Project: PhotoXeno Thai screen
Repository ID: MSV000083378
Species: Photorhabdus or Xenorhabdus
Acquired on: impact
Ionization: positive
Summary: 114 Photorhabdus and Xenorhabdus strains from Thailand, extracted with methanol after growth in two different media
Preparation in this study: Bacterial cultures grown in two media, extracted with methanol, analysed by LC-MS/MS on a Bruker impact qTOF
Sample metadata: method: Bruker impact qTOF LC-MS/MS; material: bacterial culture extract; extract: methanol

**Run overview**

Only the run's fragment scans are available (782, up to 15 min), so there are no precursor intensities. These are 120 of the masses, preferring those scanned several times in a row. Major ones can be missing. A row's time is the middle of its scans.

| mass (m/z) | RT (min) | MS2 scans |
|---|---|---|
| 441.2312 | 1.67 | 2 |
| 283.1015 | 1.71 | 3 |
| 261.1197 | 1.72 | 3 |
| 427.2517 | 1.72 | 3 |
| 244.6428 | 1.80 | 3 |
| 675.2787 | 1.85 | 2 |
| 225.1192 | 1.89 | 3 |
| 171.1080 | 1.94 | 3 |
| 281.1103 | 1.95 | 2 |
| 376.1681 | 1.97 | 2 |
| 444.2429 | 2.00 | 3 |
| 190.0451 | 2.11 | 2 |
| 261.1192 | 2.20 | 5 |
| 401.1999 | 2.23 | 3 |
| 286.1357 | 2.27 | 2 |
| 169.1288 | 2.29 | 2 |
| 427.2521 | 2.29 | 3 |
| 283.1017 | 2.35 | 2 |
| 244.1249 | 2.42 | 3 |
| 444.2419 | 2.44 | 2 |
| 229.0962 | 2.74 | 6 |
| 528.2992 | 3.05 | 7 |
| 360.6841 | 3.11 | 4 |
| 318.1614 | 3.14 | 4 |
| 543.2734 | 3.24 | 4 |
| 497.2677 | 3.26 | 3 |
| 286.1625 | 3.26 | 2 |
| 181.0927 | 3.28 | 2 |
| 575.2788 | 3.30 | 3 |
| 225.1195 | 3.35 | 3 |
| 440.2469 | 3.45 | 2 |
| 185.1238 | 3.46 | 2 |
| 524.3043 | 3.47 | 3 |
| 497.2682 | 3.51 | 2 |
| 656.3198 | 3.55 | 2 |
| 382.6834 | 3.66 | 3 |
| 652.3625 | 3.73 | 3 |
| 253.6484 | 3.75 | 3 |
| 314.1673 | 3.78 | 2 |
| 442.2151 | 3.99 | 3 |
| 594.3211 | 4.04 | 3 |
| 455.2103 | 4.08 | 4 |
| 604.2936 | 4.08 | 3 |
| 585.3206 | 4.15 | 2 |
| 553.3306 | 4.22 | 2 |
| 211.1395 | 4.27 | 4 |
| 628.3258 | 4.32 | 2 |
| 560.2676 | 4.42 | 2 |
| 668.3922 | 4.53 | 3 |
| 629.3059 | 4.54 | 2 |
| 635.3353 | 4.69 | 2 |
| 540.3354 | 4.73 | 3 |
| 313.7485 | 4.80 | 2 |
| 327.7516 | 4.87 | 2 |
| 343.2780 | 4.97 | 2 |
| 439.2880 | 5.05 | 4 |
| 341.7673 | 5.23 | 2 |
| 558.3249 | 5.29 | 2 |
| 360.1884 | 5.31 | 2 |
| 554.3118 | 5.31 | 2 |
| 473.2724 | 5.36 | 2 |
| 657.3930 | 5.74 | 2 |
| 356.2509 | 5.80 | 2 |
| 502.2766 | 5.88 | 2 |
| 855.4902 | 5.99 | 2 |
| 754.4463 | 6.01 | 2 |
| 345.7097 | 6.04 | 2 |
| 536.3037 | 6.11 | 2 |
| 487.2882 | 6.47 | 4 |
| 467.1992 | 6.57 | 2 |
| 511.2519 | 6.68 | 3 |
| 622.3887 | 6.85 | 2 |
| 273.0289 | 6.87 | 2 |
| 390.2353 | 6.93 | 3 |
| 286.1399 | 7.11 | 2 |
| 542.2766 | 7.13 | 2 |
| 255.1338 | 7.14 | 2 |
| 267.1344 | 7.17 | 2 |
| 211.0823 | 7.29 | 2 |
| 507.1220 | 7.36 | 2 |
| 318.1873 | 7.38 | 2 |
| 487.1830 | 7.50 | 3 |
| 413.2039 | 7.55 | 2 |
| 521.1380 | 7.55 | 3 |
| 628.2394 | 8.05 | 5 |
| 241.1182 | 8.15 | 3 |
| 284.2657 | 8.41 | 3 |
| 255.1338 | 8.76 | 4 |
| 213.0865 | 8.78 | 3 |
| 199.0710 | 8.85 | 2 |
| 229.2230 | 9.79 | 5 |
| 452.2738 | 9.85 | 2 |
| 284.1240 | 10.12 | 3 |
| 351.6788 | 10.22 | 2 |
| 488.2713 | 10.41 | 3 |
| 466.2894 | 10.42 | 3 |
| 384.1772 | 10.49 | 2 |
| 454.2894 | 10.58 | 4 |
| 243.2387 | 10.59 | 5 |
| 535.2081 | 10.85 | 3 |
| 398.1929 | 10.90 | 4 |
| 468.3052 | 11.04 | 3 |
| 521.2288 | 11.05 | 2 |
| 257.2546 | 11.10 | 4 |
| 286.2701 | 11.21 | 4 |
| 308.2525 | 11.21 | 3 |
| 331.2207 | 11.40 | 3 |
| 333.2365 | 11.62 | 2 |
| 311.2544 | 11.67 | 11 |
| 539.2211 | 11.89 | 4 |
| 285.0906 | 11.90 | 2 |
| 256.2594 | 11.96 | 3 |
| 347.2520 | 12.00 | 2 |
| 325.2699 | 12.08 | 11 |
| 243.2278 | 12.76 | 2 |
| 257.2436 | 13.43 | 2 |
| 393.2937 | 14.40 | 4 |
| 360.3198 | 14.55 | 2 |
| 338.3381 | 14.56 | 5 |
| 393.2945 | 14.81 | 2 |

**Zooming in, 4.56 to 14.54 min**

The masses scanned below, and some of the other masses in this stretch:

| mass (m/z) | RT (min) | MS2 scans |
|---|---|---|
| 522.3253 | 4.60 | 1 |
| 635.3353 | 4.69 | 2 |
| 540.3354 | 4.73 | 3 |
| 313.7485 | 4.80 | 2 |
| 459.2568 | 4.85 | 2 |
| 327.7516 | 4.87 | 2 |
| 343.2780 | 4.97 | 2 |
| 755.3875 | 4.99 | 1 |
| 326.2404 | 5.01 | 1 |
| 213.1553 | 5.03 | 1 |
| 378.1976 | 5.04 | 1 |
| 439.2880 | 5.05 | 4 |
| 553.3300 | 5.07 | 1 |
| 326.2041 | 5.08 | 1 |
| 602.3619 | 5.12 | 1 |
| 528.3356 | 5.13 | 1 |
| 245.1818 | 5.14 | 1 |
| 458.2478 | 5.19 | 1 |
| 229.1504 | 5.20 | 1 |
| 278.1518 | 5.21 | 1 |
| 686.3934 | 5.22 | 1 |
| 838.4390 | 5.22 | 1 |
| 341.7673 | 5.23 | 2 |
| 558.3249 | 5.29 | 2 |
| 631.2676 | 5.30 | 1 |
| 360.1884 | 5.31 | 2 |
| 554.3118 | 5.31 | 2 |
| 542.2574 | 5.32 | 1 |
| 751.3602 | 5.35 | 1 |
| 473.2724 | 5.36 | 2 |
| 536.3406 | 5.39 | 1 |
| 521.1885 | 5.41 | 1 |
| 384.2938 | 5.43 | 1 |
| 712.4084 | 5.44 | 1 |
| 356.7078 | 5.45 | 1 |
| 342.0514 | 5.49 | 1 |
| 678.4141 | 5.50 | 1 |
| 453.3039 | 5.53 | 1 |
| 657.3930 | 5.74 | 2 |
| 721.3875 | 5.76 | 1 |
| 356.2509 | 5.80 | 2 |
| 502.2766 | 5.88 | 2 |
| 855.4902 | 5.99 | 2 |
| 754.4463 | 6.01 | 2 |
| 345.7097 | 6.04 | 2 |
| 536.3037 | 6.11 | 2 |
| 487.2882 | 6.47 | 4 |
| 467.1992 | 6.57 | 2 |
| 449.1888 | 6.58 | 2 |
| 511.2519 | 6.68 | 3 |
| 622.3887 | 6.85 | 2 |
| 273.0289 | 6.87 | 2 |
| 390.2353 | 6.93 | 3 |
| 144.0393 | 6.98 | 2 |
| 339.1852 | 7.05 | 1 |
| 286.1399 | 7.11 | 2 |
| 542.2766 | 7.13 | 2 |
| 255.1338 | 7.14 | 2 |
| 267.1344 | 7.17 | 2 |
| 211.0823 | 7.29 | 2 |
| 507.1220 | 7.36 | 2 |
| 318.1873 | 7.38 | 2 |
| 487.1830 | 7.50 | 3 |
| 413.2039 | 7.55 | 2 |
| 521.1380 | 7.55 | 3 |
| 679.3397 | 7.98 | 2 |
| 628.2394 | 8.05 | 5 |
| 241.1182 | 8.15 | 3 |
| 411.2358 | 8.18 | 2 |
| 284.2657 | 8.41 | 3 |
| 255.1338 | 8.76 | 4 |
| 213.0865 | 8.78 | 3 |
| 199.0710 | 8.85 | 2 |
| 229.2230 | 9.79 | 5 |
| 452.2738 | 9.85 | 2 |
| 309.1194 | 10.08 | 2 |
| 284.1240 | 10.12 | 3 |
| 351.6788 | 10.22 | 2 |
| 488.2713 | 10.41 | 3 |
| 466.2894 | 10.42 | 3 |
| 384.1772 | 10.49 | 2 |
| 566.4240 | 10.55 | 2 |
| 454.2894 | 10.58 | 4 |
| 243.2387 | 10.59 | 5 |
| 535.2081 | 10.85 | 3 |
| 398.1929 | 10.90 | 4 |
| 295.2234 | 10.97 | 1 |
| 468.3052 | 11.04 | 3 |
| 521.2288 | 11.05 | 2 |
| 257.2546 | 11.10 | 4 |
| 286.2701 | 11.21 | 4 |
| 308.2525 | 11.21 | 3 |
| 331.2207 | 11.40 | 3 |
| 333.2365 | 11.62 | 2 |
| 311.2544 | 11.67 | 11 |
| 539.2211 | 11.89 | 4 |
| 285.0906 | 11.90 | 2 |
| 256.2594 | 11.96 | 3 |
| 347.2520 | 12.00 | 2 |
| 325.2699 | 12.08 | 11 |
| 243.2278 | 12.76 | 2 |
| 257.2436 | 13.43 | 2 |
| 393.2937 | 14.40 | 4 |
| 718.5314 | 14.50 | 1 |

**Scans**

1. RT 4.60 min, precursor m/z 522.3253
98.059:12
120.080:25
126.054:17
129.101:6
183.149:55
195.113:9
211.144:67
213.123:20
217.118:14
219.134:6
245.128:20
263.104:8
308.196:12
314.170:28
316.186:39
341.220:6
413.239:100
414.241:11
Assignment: The ion is C26H44N5O6+. This ion alone may not settle the call.
Assigned peaks: 98.059: C5H8NO+; 126.054: C6H8NO2+; 129.101: C6H13N2O+; 183.149: C10H19N2O+; 195.113: C10H15N2O2+; 211.144: C11H19N2O2+; 213.123: C10H17N2O3+; 219.134: C9H19N2O4+; 245.128: C14H17N2O2+; 308.196: C16H26N3O3+

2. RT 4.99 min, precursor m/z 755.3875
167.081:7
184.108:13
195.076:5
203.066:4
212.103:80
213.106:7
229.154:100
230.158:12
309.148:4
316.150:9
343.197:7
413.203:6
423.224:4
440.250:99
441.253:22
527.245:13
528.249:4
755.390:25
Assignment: Ion C33H55N8O12+, likely [M+H]+ of C33H54N8O12; structure open.
Assigned peaks: 167.081: C8H11N2O2+; 184.108: C8H14N3O2+; 195.076: C9H11N2O3+; 212.103: C9H14N3O3+; 229.154: C11H21N2O3+; 755.390: C33H55N8O12+ precursor

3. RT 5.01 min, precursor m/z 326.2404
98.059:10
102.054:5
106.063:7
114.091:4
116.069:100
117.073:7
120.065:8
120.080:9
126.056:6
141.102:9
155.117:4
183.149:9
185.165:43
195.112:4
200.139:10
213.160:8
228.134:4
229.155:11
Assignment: By mass alone: 116.069 C5H10NO2+, 102.054 C4H8NO2+. Ranked ion formulas (unconfirmed): C17H32N3O3+, score 0.31.

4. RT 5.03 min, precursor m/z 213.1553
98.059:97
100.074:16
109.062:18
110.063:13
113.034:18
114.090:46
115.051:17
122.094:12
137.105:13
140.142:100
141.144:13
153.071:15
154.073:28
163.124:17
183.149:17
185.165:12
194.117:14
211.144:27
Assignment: Losses from the precursor: C3H9NO2 to 122.094. By mass alone: 140.142 C9H18N+.

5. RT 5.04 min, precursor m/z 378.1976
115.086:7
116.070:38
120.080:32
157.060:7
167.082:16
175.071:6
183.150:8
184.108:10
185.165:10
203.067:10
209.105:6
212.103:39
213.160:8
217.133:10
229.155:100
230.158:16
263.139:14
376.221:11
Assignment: Tentative composition C19H28N3O5+. A better scan would help confirm this.
Assigned peaks: 115.086: C5H11N2O+; 116.070: C5H10NO2+; 157.060: C6H9N2O3+; 167.082: C8H11N2O2+; 175.071: C6H11N2O4+; 183.150: C10H19N2O+; 184.108: C8H14N3O2+; 185.165: C10H21N2O+; 217.133: C13H17N2O+; 229.155: C11H21N2O3+; 263.139: C14H19N2O3+

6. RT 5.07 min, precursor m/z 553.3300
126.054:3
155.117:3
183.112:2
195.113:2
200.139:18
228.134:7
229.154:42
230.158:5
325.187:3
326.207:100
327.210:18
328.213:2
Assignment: Tentatively CCC(C)C(NC(=O)C(N)CC(N)=O)C(=O)N1CCCC1C(=O)N1CCCC1C(=O)NC(CC(C)C)C(=O)O or a related isomer (C26H44N6O7, [M+H]+). Class: Polypeptides.
Assigned peaks: 200.139: C9H18N3O2+; 228.134: C10H18N3O3+; 229.154: C11H21N2O3+

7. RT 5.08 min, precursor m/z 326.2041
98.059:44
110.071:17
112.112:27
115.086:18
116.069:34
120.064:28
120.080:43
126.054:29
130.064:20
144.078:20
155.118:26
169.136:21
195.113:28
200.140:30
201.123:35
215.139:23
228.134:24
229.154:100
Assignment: Ion C16H28N3O4+, likely [M+H]+ of C16H27N3O4; structure open. A better scan would help confirm this.
Assigned peaks: 98.059: C5H8NO+; 110.071: C5H8N3+; 112.112: C7H14N+; 115.086: C5H11N2O+; 116.069: C5H10NO2+; 120.064: C4H10NO3+; 126.054: C6H8NO2+; 130.064: C9H8N+; 144.078: C10H10N+; 155.118: C8H15N2O+; 195.113: C10H15N2O2+; 201.123: C9H17N2O3+; 215.139: C10H19N2O3+; 229.154: C11H21N2O3+

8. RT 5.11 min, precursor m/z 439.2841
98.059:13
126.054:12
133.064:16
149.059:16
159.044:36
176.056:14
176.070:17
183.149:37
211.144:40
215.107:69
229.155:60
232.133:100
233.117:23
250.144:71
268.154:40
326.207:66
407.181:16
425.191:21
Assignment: Tentative composition C22H39N4O5+.
Assigned peaks: 98.059: C5H8NO+; 126.054: C6H8NO2+; 133.064: C9H9O+; 149.059: C9H9O2+; 159.044: C10H7O2+; 176.070: C10H10NO2+; 183.149: C10H19N2O+; 211.144: C11H19N2O2+; 215.107: C14H15O2+; 229.155: C11H21N2O3+; 232.133: C14H18NO2+; 233.117: C14H17O3+; 250.144: C14H20NO3+; 268.154: C14H22NO4+

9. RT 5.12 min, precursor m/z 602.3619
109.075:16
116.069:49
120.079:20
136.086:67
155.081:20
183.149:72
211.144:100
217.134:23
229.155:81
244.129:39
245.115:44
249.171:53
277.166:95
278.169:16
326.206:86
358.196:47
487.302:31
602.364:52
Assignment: Ion C30H48N7O6+, likely [M+H]+ of C30H47N7O6; structure open. Class: Polypeptides. A better scan would help confirm this.
Assigned peaks: 109.075: C6H9N2+; 116.069: C5H10NO2+; 136.086: C7H10N3+; 155.081: C7H11N2O2+; 183.149: C10H19N2O+; 211.144: C11H19N2O2+; 217.134: C13H17N2O+; 602.364: C30H48N7O6+ precursor

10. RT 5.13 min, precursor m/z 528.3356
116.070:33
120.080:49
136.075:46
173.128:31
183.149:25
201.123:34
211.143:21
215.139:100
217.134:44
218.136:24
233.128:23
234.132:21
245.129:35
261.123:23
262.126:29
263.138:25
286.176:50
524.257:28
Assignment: Ion C25H46N5O7+, likely [M+H]+ of C25H45N5O7; structure open.
Assigned peaks: 116.070: C5H10NO2+; 136.075: C8H10NO+; 173.128: C8H17N2O2+; 183.149: C10H19N2O+; 201.123: C9H17N2O3+; 211.143: C11H19N2O2+; 215.139: C10H19N2O3+; 217.134: C13H17N2O+; 233.128: C13H17N2O2+; 263.138: C14H19N2O3+

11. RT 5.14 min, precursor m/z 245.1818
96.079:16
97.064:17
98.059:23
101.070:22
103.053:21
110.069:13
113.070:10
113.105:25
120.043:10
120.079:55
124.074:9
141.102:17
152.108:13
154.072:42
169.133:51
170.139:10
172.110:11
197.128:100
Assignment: Tentative composition C12H25N2O3+. Possibly formed in the source.
Assigned peaks: 96.079: C6H10N+; 97.064: C6H9O+; 98.059: C5H8NO+; 101.070: C4H9N2O+; 103.053: C8H7+; 113.070: C5H9N2O+; 113.105: C6H13N2+; 120.043: C7H6NO+; 124.074: C7H10NO+; 141.102: C7H13N2O+; 152.108: C9H14NO+; 169.133: C9H17N2O+; 197.128: C10H17N2O2+

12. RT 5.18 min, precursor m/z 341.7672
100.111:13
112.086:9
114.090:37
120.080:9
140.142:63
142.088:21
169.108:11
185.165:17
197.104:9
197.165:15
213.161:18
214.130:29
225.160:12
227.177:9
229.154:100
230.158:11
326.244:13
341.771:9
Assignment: By mass alone: 140.142 C9H18N+, 100.111 C6H14N+.

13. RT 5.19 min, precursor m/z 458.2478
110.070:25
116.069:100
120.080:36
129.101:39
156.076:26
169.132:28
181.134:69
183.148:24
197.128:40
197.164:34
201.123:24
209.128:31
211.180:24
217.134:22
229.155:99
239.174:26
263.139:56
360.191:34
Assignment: Tentative composition C22H32N7O4+. A better scan would help confirm this.
Assigned peaks: 110.070: C5H8N3+; 116.069: C5H10NO2+; 129.101: C6H13N2O+; 156.076: C6H10N3O2+; 169.132: C9H17N2O+; 181.134: C10H17N2O+; 183.148: C10H19N2O+; 197.128: C10H17N2O2+; 197.164: C11H21N2O+; 201.123: C9H17N2O3+; 209.128: C11H17N2O2+; 211.180: C12H23N2O+; 217.134: C13H17N2O+; 239.174: C13H23N2O2+

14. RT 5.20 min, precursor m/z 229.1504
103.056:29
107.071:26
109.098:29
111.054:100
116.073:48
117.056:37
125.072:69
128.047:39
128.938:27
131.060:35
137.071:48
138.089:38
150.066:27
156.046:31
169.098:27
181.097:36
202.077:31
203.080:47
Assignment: Tentative composition C11H21N2O3+. Possibly formed in the source.

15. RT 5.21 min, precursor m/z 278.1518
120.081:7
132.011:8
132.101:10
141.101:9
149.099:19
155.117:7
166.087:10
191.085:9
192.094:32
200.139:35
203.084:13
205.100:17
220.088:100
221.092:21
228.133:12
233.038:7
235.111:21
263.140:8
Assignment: Ranked ion formulas (unconfirmed): C11H24N3O3S+, score 0.14.

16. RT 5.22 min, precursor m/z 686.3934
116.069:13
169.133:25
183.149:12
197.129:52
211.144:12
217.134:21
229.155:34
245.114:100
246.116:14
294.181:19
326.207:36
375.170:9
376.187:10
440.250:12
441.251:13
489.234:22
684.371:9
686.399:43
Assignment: Tentatively CCC(C)C(NC(=O)C1CCCN1C(=O)C(Cc1ccccc1)NC(=O)C1CCCN1C(=O)CNC(=O)C(N)CCCNC(=N)N)C(=O)O or a related isomer (C33H51N9O7, [M+H]+). Class: Polypeptides. A better scan would help confirm this.
Assigned peaks: 169.133: C9H17N2O+; 183.149: C10H19N2O+; 197.129: C10H17N2O2+; 211.144: C11H19N2O2+; 217.134: C13H17N2O+; 489.234: C24H33N4O7+; 686.399: C33H52N9O7+ precursor

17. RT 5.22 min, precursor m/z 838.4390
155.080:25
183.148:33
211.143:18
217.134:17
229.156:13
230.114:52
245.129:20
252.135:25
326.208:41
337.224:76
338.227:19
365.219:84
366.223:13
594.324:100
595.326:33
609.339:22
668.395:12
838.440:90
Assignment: Ion C41H60N9O10+, likely [M+H]+ of C41H59N9O10; structure open. Class: Peptidomimetics.
Assigned peaks: 155.080: C7H11N2O2+; 183.148: C10H19N2O+; 211.143: C11H19N2O2+; 217.134: C13H17N2O+; 838.440: C41H60N9O10+ precursor
Chance of each structure for C41H59N9O10 [M+H]+: CCC(C)C(NC(=O)C1CCCN1C(=O)CNC(=O)C1CCCN1C(=O)C(Cc1ccccc1)NC(=O)C1CCCN1)C(=O)N1CCCC1C(=O)NC(CC(N)=O)C(=O)O: 0.52; CC(C)CC(NC(=O)C1CCCN1C(=O)CNC(=O)C1CCCN1C(=O)C(Cc1ccccc1)NC(=O)C1CCCN1)C(=O)N1CCCC1C(=O)NC(CC(N)=O)C(=O)O (in silico): 0.05; none of these: 0.43

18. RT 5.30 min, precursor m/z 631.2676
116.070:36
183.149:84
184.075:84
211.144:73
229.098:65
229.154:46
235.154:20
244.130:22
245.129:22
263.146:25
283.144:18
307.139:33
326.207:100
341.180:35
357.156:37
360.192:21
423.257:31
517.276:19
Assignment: By mass alone: 116.070 C5H10NO2+.

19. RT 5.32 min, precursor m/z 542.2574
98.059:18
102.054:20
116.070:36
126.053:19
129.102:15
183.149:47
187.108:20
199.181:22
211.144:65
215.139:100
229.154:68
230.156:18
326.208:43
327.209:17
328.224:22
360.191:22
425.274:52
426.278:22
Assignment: By mass alone: 116.070 C5H10NO2+, 102.054 C4H8NO2+.

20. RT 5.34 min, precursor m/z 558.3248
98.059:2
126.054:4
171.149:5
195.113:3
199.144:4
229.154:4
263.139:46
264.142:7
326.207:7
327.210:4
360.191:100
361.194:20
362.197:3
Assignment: Tentatively CC(C)C(N)C(=O)NC(C(=O)N1CCCC1C(=O)N1CCCC1C(=O)NC(Cc1ccccc1)C(=O)O)C(C)C or a related isomer (C29H43N5O6, [M+H]+). Class: Polypeptides.
Assigned peaks: 126.054: C6H8NO2+; 171.149: C9H19N2O+; 199.144: C10H19N2O2+; 360.191: C19H26N3O4+

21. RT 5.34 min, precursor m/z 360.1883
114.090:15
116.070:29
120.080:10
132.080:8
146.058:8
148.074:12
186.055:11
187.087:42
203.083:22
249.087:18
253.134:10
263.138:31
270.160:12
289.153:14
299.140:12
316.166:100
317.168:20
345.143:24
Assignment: Reads as metal adduct ion.

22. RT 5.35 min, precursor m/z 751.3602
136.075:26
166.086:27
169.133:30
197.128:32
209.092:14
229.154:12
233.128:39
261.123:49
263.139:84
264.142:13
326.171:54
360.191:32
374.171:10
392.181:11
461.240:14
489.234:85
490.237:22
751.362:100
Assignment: Likely CC(C)C(NC(=O)C1CCCN1C(=O)C(N)Cc1ccc(O)cc1)C(=O)NC(CCC(=O)O)C(=O)N1CCCC1C(=O)NC(Cc1ccccc1)C(=O)O or a close isomer (C38H50N6O10, [M+H]+). Class: Carboxylic acids and derivatives.
Assigned peaks: 136.075: C8H10NO+; 166.086: C9H12NO2+; 169.133: C9H17N2O+; 197.128: C10H17N2O2+; 209.092: C10H13N2O3+; 229.154: C11H21N2O3+; 233.128: C13H17N2O2+; 751.362: C38H51N6O10+ precursor

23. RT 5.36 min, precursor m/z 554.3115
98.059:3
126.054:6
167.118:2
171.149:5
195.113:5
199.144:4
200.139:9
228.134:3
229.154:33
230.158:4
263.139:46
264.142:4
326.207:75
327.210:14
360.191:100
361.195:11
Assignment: Ion C26H44N5O8+, likely [M+H]+ of C26H43N5O8; structure open. Class: Polypeptides. A better scan would help confirm this.
Assigned peaks: 126.054: C6H8NO2+; 171.149: C9H19N2O+; 195.113: C10H15N2O2+; 200.139: C9H18N3O2+; 229.154: C11H21N2O3+
Chance of each structure for C26H43N5O8 [M+H]+: CCC(C)C(NC(=O)C1CCCN1C(=O)C1CCCN1C(=O)C(NC(=O)C(N)CC(=O)O)C(C)CC)C(=O)O (in silico): 0.07; CCC(C)C(NC(=O)C(N)CC(=O)O)C(=O)N1CCCC1C(=O)N1CCCC1C(=O)NC(CC(C)C)C(=O)O (in silico): 0.03; none of these: 0.90

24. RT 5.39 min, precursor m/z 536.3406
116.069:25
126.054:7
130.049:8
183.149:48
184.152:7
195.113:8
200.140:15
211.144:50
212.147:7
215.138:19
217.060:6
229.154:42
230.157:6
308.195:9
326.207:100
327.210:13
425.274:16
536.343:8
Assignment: Tentatively CCC(C)C(NC(=O)C1CCCN1C(=O)C(CC(C)C)NC(=O)C1CCCN1)C(=O)N1CCCC1C(=O)O or a related isomer (C27H45N5O6, [M+H]+).
Assigned peaks: 116.069: C5H10NO2+; 126.054: C6H8NO2+; 130.049: C5H8NO3+; 183.149: C10H19N2O+; 195.113: C10H15N2O2+; 211.144: C11H19N2O2+; 215.138: C10H19N2O3+; 217.060: C11H9N2O3+; 229.154: C11H21N2O3+; 308.195: C16H26N3O3+; 536.343: C27H46N5O6+ precursor
Chance of each structure for C27H45N5O6 [M+H]+: CCC(C)C(NC(=O)C1CCCN1C(=O)C(CC(C)C)NC(=O)C1CCCN1)C(=O)N1CCCC1C(=O)O: 0.16; none of these: 0.84

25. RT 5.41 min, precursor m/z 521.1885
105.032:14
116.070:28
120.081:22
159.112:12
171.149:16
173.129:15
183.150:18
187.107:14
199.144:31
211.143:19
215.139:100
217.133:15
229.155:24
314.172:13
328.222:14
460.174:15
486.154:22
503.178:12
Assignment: Losses from the precursor: H2O to 503.178, H2O + NH3 to 486.154. By mass alone: 116.070 C5H10NO2+. Ranked ion formulas (unconfirmed): C28H29N2O8+, score 0.21.

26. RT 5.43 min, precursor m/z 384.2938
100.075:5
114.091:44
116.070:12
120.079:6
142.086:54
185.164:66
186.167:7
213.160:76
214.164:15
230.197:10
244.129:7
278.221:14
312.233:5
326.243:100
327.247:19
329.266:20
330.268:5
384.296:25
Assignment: By mass alone: 116.070 C5H10NO2+.

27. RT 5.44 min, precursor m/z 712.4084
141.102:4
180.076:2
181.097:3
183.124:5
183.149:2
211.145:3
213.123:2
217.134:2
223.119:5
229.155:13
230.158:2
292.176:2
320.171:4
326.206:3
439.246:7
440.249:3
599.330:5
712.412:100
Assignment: Tentative composition C35H54N9O7+.
Assigned peaks: 141.102: C7H13N2O+; 180.076: C8H10N3O2+; 181.097: C9H13N2O2+; 183.149: C10H19N2O+; 213.123: C10H17N2O3+; 217.134: C13H17N2O+; 712.412: C35H54N9O7+ precursor

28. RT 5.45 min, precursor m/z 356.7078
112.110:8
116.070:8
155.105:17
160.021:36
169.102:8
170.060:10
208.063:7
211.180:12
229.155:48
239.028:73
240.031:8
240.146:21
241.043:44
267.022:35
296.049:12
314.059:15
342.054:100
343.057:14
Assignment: By mass alone: 116.070 C5H10NO2+, 112.110 C7H14N+.

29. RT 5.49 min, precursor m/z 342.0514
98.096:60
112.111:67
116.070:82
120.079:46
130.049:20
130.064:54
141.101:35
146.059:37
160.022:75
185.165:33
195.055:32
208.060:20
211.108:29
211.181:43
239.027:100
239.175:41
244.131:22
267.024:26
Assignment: Tentative composition C16H12N3O4S+. A better scan would help confirm this.

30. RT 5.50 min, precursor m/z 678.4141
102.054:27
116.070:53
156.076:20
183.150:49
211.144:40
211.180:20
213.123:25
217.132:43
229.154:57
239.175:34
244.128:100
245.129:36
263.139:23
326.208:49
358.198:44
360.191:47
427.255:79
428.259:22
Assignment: By mass alone: 116.070 C5H10NO2+, 102.054 C4H8NO2+.

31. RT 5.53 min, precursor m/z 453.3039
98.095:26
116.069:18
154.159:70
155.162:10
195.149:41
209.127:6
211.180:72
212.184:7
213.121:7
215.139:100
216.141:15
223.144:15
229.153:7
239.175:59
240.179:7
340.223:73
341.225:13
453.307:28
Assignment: Ion C23H41N4O5+, likely [M+H]+ of C23H40N4O5; structure open.
Assigned peaks: 98.095: C6H12N+; 116.069: C5H10NO2+; 154.159: C10H20N+; 195.149: C11H19N2O+; 209.127: C11H17N2O2+; 211.180: C12H23N2O+; 213.121: C10H17N2O3+; 215.139: C10H19N2O3+; 223.144: C12H19N2O2+; 229.153: C11H21N2O3+; 239.175: C13H23N2O2+; 453.307: C23H41N4O5+ precursor

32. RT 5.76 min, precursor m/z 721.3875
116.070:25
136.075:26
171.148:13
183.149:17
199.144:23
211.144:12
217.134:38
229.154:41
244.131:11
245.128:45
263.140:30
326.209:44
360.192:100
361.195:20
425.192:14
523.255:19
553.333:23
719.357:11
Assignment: Ion C38H53N6O8+, likely [M+H]+ of C38H52N6O8; structure open. Class: Polypeptides.
Assigned peaks: 116.070: C5H10NO2+; 136.075: C8H10NO+; 171.148: C9H19N2O+; 183.149: C10H19N2O+; 199.144: C10H19N2O2+; 211.144: C11H19N2O2+; 217.134: C13H17N2O+; 229.154: C11H21N2O3+; 244.131: C15H18NO2+; 523.255: C28H35N4O6+

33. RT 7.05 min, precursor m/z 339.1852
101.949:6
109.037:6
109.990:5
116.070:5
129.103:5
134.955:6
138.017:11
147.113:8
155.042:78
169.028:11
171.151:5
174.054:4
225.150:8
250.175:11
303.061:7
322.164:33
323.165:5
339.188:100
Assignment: Ion C15H28N2NaO5+, likely [M+Na]+ of C15H28N2O5; structure open.
Assigned peaks: 109.037: C3H6N2NaO+; 116.070: C5H10NO2+; 129.103: C6H13N2O+; 174.054: C10H8NO2+; 225.150: C13H21O3+; 250.175: C13H25NNaO2+; 322.164: C15H25NNaO5+; 339.188: C15H28N2NaO5+ precursor
Chance of each structure for C15H28N2O5 [M+Na]+: 3-hydroxyundecanoyl asparagine, CCCCCCCCC(O)CC(=O)NC(CC(N)=O)C(=O)O (in silico): 0.19; none of these: 0.81

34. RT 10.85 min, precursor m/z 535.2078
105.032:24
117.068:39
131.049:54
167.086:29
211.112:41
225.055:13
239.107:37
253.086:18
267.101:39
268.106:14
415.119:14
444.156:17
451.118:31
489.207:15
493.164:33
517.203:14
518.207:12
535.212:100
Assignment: Ion C34H31O6+, likely [M+H]+ of C34H30O6; structure open.
Assigned peaks: 105.032: C7H5O+; 117.068: C9H9+; 131.049: C9H7O+; 167.086: C13H11+; 211.112: C15H15O+; 225.055: C14H9O3+; 239.107: C16H15O2+; 253.086: C16H13O3+; 267.101: C17H15O3+; 415.119: C25H19O6+; 451.118: C28H19O6+; 489.207: C33H29O4+; 493.164: C31H25O6+; 517.203: C34H29O5+; 535.212: C34H31O6+ precursor
Chance of each structure for C34H30O6 [M+H]+: CC(C)C1=C(O)C(=O)C(C=Cc2ccccc2)=C(C2=C(C=Cc3ccccc3)C(=O)C(O)=C(C(C)C)C2=O)C1=O (in silico): 0.12; none of these: 0.88

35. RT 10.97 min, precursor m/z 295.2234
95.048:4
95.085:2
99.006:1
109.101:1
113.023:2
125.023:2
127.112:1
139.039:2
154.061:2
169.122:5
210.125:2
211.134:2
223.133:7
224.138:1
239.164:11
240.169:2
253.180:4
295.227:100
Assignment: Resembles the [M+H]+ spectrum of Photopyrone A (CCCCCCc1c(O)cc(CC(C)C)oc1=O, m/z 253.1798); the precursor differs by +C3H6. Formula C18H30O3, [M+H]+. Treat the relationship as a lead only.
Assigned peaks: 95.048: C6H7O+; 95.085: C7H11+; 99.006: C4H3O3+; 109.101: C8H13+; 113.023: C5H5O3+; 125.023: C6H5O3+; 139.039: C7H7O3+; 169.122: C10H17O2+; 211.134: C12H19O3+; 223.133: C13H19O3+; 239.164: C14H23O3+; 253.180: C15H25O3+; 295.227: C18H31O3+ precursor

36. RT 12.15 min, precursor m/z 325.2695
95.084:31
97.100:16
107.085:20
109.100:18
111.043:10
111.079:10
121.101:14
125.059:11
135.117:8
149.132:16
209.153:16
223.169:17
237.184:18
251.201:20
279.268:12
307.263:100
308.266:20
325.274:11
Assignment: Tentative composition C20H37O3+.
Assigned peaks: 95.084: C7H11+; 97.100: C7H13+; 107.085: C8H11+; 109.100: C8H13+; 111.043: C6H7O2+; 111.079: C7H11O+; 121.101: C9H13+; 125.059: C7H9O2+; 135.117: C10H15+; 149.132: C11H17+; 209.153: C13H21O2+; 223.169: C14H23O2+; 237.184: C15H25O2+; 251.201: C16H27O2+; 279.268: C19H35O+; 307.263: C20H35O2+; 325.274: C20H37O3+ precursor

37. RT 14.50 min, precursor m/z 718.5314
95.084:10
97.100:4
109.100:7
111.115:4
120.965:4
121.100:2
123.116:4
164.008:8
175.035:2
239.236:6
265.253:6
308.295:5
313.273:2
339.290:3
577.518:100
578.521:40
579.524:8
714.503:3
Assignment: Fragments are those of a phosphatidylethanolamine. Mass fits PE 34:1, C39H76NO8P, as [M+H]+. Only the total of carbons and double bonds is known.
Assigned peaks: 95.084: C7H11+; 97.100: C7H13+; 109.100: C8H13+; 239.236: C16H31O+; 265.253: C18H33O+; 308.295: C20H38NO+; 577.518: C37H69O4+

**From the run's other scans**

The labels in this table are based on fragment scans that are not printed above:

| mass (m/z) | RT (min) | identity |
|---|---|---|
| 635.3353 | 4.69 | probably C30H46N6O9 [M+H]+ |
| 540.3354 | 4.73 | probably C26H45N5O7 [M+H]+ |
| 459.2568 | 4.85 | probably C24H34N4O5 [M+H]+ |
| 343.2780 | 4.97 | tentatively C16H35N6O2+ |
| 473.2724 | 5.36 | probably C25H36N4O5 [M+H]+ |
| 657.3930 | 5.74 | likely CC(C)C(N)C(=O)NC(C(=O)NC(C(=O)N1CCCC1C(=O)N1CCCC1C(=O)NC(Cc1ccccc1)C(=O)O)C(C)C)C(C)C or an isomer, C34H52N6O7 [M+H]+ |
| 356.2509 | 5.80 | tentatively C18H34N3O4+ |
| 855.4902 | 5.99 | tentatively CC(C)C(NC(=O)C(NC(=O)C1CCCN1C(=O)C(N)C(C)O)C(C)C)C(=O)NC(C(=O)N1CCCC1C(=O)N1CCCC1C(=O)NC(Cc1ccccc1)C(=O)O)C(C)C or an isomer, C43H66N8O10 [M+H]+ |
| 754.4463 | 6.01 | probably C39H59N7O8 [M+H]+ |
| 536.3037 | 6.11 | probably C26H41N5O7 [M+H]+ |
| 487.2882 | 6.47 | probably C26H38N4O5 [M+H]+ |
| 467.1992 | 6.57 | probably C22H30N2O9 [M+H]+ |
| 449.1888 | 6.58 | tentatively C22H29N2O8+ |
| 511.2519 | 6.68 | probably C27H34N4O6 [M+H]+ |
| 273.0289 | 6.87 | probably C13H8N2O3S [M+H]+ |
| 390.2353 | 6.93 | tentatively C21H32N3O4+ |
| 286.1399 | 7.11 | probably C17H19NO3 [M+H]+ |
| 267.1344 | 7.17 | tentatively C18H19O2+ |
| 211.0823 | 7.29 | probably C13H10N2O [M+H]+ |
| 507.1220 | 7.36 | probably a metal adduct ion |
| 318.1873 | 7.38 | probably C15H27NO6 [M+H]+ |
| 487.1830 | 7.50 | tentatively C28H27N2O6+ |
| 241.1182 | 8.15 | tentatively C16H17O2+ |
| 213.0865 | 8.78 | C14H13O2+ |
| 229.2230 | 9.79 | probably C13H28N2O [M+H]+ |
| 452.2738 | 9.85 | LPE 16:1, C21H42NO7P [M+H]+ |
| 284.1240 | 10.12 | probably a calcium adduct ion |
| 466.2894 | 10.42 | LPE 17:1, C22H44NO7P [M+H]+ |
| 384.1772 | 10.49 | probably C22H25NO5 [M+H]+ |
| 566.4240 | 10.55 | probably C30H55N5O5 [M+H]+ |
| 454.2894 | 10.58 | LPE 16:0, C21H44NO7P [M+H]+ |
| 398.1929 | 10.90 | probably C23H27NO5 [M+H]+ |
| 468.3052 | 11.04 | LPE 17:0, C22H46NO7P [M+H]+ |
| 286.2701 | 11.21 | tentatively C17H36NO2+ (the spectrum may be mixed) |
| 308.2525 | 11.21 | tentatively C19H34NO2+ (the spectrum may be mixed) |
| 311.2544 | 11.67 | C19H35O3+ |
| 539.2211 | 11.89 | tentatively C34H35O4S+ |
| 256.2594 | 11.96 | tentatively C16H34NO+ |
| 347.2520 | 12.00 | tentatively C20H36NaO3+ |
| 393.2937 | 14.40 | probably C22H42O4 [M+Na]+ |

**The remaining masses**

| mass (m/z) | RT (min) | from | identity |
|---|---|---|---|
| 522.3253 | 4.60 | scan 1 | probably C26H44N5O6+ |
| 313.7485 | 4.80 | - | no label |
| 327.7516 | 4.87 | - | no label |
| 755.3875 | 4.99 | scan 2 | probably C33H54N8O12 [M+H]+ |
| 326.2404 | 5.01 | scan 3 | no label |
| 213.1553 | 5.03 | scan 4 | no label |
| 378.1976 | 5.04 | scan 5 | tentatively C19H28N3O5+ |
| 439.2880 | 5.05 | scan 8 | tentatively C22H39N4O5+ |
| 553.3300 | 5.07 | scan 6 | tentatively CCC(C)C(NC(=O)C(N)CC(N)=O)C(=O)N1CCCC1C(=O)N1CCCC1C(=O)NC(CC(C)C)C(=O)O or an isomer, C26H44N6O7 [M+H]+ |
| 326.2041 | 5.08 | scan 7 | probably C16H27N3O4 [M+H]+ |
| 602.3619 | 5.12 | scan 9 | probably C30H47N7O6 [M+H]+ |
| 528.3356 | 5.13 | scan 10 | probably C25H45N5O7 [M+H]+ |
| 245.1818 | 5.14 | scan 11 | tentatively C12H25N2O3+ |
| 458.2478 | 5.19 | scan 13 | tentatively C22H32N7O4+ |
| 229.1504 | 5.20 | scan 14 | tentatively C11H21N2O3+ |
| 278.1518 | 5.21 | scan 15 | no label |
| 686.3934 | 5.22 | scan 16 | tentatively CCC(C)C(NC(=O)C1CCCN1C(=O)C(Cc1ccccc1)NC(=O)C1CCCN1C(=O)CNC(=O)C(N)CCCNC(=N)N)C(=O)O or an isomer, C33H51N9O7 [M+H]+ |
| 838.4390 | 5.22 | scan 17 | probably C41H59N9O10 [M+H]+ |
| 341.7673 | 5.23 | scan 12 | no label |
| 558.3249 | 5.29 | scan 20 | tentatively CC(C)C(N)C(=O)NC(C(=O)N1CCCC1C(=O)N1CCCC1C(=O)NC(Cc1ccccc1)C(=O)O)C(C)C or an isomer, C29H43N5O6 [M+H]+ |
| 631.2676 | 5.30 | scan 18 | no label |
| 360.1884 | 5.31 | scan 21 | probably a metal adduct ion |
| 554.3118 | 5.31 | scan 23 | probably C26H43N5O8 [M+H]+ |
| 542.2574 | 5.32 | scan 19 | no label |
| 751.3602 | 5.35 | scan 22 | likely CC(C)C(NC(=O)C1CCCN1C(=O)C(N)Cc1ccc(O)cc1)C(=O)NC(CCC(=O)O)C(=O)N1CCCC1C(=O)NC(Cc1ccccc1)C(=O)O or an isomer, C38H50N6O10 [M+H]+ |
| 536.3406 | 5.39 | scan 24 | tentatively CCC(C)C(NC(=O)C1CCCN1C(=O)C(CC(C)C)NC(=O)C1CCCN1)C(=O)N1CCCC1C(=O)O or an isomer, C27H45N5O6 [M+H]+ |
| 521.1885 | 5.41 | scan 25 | no label |
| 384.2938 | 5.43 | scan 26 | no label |
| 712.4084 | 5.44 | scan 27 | tentatively C35H54N9O7+ |
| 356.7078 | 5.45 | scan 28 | no label |
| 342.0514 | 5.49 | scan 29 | tentatively C16H12N3O4S+ |
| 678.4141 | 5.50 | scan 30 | no label |
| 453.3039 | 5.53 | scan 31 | probably C23H40N4O5 [M+H]+ |
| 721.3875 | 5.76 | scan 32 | probably C38H52N6O8 [M+H]+ |
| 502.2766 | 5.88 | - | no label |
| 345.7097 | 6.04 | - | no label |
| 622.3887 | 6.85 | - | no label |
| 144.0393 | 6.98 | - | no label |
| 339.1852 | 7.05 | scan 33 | probably C15H28N2O5 [M+Na]+ |
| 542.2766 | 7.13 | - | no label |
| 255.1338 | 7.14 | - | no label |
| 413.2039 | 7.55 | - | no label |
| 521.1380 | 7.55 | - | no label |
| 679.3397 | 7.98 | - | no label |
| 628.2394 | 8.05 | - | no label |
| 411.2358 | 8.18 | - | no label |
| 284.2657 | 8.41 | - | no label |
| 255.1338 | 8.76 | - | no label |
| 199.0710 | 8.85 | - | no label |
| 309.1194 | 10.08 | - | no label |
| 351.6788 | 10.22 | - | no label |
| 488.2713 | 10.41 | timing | probably [M+Na]+ of the molecule that gives 466.2894 (LPE 17:1) |
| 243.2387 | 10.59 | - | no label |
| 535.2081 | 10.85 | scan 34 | probably C34H30O6 [M+H]+ |
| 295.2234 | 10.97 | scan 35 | probably C18H30O3 [M+H]+ |
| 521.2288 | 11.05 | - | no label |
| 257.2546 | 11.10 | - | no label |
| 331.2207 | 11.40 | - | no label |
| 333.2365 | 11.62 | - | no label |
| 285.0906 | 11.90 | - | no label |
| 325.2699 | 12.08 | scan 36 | tentatively C20H37O3+ |
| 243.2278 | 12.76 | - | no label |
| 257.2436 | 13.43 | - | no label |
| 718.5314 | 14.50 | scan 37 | PE 34:1, C39H76NO8P [M+H]+ |

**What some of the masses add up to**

- At 10.42 min, 2 masses probably come from one molecule, LPE 17:1 (C22H44NO7P): 466.2894 [M+H]+ and 488.2713 [M+Na]+.